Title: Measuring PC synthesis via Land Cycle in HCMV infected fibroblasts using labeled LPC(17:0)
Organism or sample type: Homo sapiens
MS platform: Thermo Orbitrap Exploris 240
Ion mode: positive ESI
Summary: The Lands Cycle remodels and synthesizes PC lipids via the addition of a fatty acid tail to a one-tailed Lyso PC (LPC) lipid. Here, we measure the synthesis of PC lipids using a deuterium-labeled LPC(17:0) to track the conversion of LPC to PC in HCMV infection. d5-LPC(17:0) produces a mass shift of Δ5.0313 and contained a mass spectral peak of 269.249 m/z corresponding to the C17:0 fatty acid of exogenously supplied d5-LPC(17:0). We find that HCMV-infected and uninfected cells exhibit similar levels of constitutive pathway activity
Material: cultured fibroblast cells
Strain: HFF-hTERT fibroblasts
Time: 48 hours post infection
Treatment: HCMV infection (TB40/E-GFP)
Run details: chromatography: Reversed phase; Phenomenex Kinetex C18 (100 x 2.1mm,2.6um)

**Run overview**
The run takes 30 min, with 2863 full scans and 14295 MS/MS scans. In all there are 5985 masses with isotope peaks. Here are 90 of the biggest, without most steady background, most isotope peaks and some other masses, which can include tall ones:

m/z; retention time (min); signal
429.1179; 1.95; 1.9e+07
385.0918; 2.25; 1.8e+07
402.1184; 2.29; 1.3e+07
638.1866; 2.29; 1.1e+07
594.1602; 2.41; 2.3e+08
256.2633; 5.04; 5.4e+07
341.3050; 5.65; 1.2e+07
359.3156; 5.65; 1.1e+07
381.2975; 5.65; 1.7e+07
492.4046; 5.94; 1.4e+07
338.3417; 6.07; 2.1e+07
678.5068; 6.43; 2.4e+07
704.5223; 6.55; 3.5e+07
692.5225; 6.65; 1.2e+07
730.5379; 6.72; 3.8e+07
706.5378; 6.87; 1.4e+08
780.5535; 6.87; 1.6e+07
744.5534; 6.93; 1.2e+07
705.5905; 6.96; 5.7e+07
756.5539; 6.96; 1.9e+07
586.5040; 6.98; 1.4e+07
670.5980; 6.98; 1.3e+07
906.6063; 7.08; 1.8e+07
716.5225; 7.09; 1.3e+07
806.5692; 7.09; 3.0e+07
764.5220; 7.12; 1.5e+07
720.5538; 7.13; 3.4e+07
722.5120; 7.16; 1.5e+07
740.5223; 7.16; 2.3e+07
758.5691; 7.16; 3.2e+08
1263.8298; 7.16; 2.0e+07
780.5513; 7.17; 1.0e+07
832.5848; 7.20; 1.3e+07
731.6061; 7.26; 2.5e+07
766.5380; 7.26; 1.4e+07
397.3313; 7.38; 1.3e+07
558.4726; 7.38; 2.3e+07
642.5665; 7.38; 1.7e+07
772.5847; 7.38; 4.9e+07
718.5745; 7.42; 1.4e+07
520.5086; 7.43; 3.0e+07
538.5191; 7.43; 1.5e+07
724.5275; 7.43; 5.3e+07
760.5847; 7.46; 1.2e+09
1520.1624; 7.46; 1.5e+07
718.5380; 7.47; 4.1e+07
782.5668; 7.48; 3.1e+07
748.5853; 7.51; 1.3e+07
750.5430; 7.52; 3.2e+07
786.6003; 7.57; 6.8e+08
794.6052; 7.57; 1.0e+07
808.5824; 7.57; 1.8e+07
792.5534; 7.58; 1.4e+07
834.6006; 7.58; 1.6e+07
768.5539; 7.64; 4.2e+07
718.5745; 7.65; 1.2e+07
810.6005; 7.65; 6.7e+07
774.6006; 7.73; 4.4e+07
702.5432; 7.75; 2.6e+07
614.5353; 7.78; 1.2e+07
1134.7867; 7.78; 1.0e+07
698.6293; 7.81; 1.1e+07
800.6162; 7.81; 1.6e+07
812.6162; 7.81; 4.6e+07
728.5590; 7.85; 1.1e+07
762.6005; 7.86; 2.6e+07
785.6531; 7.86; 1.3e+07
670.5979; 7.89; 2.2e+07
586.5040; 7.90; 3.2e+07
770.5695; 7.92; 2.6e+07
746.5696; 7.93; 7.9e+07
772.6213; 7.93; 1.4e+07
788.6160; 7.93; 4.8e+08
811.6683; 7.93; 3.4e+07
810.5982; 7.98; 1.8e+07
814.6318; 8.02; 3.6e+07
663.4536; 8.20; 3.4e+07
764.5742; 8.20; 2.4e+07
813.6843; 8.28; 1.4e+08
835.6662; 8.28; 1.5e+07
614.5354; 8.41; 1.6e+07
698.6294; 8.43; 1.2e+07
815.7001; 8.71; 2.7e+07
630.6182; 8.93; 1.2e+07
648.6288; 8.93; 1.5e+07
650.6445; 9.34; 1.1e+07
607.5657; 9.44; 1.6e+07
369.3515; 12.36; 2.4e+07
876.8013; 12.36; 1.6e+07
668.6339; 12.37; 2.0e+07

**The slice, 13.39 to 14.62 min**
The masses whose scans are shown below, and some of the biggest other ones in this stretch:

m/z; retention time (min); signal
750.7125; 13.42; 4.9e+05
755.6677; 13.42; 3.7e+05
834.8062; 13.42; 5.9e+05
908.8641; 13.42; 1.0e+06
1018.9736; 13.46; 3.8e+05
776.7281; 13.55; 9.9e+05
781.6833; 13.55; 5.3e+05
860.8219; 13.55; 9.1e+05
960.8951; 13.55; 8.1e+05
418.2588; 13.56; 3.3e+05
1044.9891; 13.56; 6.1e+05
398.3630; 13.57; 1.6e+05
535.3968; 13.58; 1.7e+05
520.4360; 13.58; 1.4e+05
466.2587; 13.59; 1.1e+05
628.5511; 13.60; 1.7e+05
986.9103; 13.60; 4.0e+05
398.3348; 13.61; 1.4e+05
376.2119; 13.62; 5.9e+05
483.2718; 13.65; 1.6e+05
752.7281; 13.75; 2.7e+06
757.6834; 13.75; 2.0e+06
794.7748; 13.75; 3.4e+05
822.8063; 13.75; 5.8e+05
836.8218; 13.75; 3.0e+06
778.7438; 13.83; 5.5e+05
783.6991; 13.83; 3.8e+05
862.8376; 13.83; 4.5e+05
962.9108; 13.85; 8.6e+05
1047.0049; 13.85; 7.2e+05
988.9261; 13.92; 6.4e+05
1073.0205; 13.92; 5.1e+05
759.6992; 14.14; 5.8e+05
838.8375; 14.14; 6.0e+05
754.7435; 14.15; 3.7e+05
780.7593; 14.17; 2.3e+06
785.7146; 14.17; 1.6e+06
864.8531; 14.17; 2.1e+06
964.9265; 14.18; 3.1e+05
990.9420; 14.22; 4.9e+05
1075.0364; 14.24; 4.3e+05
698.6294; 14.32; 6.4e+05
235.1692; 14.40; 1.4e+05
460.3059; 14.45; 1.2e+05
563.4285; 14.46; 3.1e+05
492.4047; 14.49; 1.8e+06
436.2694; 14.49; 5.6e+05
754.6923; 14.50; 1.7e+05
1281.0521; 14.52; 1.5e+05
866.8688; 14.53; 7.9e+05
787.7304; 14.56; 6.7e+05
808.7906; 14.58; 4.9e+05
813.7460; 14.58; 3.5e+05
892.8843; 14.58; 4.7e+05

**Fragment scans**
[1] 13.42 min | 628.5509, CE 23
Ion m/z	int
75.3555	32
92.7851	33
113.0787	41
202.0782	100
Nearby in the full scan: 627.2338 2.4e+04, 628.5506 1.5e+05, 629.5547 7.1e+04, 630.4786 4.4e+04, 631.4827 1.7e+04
Best ion formula, uncertain: C37H74NO6+. This scan alone may not settle the call. Some main peaks are unassigned, so the spectrum may be mixed.

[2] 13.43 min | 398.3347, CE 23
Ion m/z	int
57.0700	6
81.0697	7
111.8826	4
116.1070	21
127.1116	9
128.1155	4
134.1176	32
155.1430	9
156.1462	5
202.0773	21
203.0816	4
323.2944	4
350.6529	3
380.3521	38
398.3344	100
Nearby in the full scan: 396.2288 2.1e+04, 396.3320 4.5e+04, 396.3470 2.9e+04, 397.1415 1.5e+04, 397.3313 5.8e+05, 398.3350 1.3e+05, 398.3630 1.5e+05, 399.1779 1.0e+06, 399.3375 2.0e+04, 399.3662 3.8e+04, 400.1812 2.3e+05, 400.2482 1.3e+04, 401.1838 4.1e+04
Ion formula C24H45O4+; adduct and structure open. The selected precursor is its M+1 isotope peak. The spectrum may be mixed.

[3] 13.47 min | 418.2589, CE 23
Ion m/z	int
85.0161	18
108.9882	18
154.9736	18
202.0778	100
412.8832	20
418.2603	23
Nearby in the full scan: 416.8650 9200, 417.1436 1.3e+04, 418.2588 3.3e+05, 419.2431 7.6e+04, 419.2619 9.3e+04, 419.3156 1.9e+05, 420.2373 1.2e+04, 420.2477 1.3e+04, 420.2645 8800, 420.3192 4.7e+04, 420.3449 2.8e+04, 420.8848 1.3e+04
Best ion formula, uncertain: C24H36NO5+. (p = 0.60).
Candidates for C24H35NO5 [M+H]+, with the chance of each: Decoquinate, CCCCCCCCCCOc1cc2c(O)c(C(=O)OCC)cnc2cc1OCC 37%; something else 63%
Peak formulas, by exact mass: 202.0778 = C16H10+•; 418.2603 = precursor

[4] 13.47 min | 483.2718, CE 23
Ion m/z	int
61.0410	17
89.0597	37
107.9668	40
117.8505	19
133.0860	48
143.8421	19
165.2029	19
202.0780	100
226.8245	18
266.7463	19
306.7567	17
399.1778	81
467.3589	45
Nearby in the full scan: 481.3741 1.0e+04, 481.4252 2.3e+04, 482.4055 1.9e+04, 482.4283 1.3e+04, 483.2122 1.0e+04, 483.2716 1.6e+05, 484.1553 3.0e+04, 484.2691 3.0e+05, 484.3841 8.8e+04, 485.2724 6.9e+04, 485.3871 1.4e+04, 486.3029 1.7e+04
Candidate ion formulas, none certain: C22H44O9P+ 0.33.

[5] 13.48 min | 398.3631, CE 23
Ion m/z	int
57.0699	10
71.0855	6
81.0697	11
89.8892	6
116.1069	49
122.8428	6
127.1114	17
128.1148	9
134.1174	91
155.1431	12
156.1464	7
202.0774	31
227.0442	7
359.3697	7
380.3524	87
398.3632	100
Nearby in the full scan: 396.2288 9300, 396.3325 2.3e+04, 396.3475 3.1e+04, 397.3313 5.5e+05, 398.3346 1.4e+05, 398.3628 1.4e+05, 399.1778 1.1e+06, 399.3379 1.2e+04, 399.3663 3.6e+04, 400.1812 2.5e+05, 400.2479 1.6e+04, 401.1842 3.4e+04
Tentatively the lipid FA 18:1 amide of diisopropanolamine (C24H47NO3, [M+H]+). (p = 0.59).
Peak formulas, by exact mass: 57.0699 = C4H9+; 71.0855 = C5H11+; 81.0697 = C6H9+; 116.1069 = C6H14NO+; 127.1114 = C8H15O+; 134.1174 = C6H16NO2+; 155.1431 = C10H19O+; 380.3524 = C24H46NO2+ (loss of H2O); 398.3632 = precursor

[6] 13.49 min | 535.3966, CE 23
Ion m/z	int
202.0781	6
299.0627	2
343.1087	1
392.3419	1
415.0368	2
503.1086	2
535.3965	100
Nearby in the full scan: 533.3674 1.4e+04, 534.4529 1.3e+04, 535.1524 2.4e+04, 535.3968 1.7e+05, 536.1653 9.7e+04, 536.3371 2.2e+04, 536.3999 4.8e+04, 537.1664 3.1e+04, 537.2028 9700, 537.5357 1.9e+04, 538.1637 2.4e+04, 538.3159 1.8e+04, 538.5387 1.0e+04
Best ion formula, uncertain: C30H56NaO6+. Another ion of the same compound would help confirm this.

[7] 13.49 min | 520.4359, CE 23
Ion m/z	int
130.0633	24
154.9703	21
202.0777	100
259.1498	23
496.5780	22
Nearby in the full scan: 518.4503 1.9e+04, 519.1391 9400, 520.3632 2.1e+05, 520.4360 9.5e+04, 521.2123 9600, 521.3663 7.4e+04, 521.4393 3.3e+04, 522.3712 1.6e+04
Best ion formula, uncertain: C32H58NO4+. The spectrum may be mixed.

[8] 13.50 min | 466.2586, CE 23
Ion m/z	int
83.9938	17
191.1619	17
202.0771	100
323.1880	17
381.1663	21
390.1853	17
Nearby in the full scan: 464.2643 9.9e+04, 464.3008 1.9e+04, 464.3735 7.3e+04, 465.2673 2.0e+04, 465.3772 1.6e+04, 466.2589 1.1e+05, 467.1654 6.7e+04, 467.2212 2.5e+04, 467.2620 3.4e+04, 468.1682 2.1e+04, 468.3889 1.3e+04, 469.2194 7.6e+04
Candidate ion formulas, none certain: C28H36NO5+ 0.37.

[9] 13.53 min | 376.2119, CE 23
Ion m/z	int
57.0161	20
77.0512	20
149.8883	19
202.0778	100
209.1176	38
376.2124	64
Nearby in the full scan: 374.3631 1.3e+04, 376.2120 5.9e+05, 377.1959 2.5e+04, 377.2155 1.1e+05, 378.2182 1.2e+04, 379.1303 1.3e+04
[M+NH4]+ of C21H26O5, probably Bisphenol A (2,3-dihydroxypropyl) glycidyl ether, CC(C)(c1ccc(OCC(O)CO)cc1)c1ccc(OCC2CO2)cc1. This scan alone may not settle the call. (p = 0.71).
Candidates for C21H26O5 [M+NH4]+, with the chance of each: Bisphenol A (2,3-dihydroxypropyl) glycidyl ether, CC(C)(c1ccc(OCC(O)CO)cc1)c1ccc(OCC2CO2)cc1 71%; something else 29%
Peak formulas, by exact mass: 202.0778 = C16H10+•; 209.1176 = C12H17O3+ (*C(C)(C)c1ccc(OCC(O)CO)cc1); 376.2124 = precursor

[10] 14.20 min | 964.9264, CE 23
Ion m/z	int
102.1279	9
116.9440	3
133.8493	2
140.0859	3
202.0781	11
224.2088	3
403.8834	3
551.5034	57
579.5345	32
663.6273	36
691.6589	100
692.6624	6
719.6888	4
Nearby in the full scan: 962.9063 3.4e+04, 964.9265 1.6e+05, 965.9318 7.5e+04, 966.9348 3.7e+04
triacylglycerol; TG 58:0; C61H118O6; [M+NH4]+.
Peak formulas, by exact mass: 102.1279 = C6H16N+; 551.5034 = C35H67O4+; 579.5345 = C37H71O4+; 663.6273 = C43H83O4+; 691.6589 = C45H87O4+

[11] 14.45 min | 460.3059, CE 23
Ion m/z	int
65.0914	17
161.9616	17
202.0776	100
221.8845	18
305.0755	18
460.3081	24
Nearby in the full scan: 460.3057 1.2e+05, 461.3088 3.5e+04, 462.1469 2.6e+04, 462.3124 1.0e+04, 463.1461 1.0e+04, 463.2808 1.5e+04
Candidate ion formulas, none certain: C27H42NO5+ 0.09.

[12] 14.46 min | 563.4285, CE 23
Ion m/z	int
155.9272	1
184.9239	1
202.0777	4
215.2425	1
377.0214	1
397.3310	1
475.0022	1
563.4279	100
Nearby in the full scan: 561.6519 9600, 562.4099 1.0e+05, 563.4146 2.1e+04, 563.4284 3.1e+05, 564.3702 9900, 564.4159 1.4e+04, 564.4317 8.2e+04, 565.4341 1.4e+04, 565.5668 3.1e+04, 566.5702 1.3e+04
Ion formula C32H60NaO6+; adduct and structure open. Another ion of the same compound would help confirm this.

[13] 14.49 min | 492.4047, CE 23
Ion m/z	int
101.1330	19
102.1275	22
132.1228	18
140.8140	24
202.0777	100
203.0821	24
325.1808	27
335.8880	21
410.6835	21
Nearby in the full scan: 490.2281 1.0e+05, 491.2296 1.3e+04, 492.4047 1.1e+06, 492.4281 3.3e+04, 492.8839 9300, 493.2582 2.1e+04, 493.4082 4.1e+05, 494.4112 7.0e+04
Best ion formula, uncertain: C30H54NO4+. This scan alone may not settle the call.

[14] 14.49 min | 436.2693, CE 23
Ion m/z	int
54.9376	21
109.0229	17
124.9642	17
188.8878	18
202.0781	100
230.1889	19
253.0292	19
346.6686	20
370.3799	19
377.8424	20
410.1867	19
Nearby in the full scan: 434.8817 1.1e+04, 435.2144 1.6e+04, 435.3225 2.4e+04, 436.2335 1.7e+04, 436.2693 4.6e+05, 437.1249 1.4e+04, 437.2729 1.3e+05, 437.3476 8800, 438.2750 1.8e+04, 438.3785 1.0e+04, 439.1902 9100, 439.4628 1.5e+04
Best ion formula, uncertain: C24H38NO6+. This scan alone may not settle the call. Some main peaks are unassigned, so the spectrum may be mixed.

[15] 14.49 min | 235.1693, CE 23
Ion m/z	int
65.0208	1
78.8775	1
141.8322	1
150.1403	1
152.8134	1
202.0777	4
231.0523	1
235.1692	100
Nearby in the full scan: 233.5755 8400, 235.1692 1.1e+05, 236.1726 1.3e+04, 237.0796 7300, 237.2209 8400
Best ion formula, uncertain: C15H23O2+. This scan alone may not settle the call.

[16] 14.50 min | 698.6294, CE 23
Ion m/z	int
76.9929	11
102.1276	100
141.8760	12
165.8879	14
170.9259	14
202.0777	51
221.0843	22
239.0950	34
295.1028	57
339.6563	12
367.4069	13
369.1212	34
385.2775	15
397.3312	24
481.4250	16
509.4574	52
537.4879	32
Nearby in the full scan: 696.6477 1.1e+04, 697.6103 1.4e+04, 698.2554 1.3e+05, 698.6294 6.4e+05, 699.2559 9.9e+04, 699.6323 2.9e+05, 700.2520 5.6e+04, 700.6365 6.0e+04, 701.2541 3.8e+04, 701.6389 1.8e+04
Ion formula C42H84NO6+; adduct and structure open.

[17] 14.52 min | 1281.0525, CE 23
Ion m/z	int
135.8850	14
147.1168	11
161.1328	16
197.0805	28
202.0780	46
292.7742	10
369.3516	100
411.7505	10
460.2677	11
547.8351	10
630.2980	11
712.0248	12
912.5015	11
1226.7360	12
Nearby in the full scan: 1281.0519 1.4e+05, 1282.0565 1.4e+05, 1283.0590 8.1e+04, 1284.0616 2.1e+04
Not annotated.

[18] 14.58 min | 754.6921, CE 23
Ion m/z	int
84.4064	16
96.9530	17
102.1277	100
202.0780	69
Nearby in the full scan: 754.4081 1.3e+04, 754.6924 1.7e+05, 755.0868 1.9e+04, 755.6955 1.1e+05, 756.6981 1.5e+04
Best ion formula, uncertain: C46H92NO6+.

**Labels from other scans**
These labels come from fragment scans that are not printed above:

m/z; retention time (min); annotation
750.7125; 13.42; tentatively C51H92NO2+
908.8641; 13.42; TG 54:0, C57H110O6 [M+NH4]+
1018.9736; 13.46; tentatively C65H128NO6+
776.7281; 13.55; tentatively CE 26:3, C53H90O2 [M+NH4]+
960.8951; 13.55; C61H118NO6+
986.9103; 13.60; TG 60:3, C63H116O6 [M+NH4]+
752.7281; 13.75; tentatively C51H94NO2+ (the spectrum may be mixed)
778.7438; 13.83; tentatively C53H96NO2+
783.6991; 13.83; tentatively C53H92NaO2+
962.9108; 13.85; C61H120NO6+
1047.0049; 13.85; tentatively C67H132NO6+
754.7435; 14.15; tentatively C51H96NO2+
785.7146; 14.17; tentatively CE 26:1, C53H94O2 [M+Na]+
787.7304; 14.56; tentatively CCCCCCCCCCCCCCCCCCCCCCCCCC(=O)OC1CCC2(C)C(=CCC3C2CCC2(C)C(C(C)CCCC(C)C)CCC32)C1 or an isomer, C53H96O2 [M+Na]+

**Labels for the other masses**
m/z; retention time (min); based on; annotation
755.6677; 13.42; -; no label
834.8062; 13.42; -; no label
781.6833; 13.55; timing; probably [M+Na]+ of the molecule that gives 776.7281 (tentatively CE 26:3)
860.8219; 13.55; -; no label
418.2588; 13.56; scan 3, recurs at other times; tentatively C24H36NO5+ (perhaps background, or a peak's tail)
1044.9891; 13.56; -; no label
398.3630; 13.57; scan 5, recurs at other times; tentatively FA 18:1 amide of diisopropanolamine, C24H47NO3 [M+H]+, usually a lab contaminant (perhaps background, or a peak's tail)
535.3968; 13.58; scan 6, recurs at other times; tentatively C30H56NaO6+ (perhaps background, or a peak's tail)
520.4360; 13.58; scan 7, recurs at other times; tentatively C32H58NO4+ (the spectrum may be mixed) (perhaps background, or a peak's tail)
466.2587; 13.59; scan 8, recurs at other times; no label (perhaps background, or a peak's tail)
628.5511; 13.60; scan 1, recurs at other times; tentatively C37H74NO6+ (the spectrum may be mixed) (perhaps background, or a peak's tail)
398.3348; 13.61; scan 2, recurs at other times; perhaps an isotope peak of C24H45O4+ (perhaps background, or a peak's tail)
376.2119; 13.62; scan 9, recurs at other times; likely Bisphenol A (2,3-dihydroxypropyl) glycidyl ether, C21H26O5 [M+NH4]+, usually a lab contaminant (perhaps background, or a peak's tail)
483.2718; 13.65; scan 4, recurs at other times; no label (perhaps background, or a peak's tail)
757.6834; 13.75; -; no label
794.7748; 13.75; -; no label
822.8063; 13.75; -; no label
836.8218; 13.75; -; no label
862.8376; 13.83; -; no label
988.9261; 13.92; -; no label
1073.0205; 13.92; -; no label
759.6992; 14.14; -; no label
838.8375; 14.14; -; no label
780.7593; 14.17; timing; probably [M+NH4]+ of the molecule that gives 785.7146 (tentatively CE 26:1)
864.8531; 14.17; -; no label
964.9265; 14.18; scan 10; TG 58:0, C61H118O6 [M+NH4]+
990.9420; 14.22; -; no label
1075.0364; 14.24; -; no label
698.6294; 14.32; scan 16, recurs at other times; probably C42H84NO6+ (perhaps background, or a peak's tail)
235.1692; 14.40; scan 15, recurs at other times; tentatively C15H23O2+ (perhaps background, or a peak's tail)
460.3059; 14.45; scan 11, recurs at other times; no label (perhaps background, or a peak's tail)
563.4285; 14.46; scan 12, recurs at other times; probably C32H60NaO6+ (perhaps background, or a peak's tail)
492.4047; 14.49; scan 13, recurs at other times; tentatively C30H54NO4+ (perhaps background, or a peak's tail)
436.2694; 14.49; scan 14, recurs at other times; tentatively C24H38NO6+ (the spectrum may be mixed) (perhaps background, or a peak's tail)
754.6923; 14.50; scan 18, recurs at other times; tentatively C46H92NO6+ (perhaps background, or a peak's tail)
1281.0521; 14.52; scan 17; no label
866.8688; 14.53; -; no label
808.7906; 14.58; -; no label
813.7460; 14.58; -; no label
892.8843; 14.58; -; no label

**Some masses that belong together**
- At 13.55 min, 2 masses probably come from one molecule, tentatively CE 26:3 (C53H90O2): 776.7281 [M+NH4]+ and 781.6833 [M+Na]+.
- At 14.17 min, 2 masses probably come from one molecule, tentatively CE 26:1 (C53H94O2): 785.7146 [M+Na]+ and 780.7593 [M+NH4]+.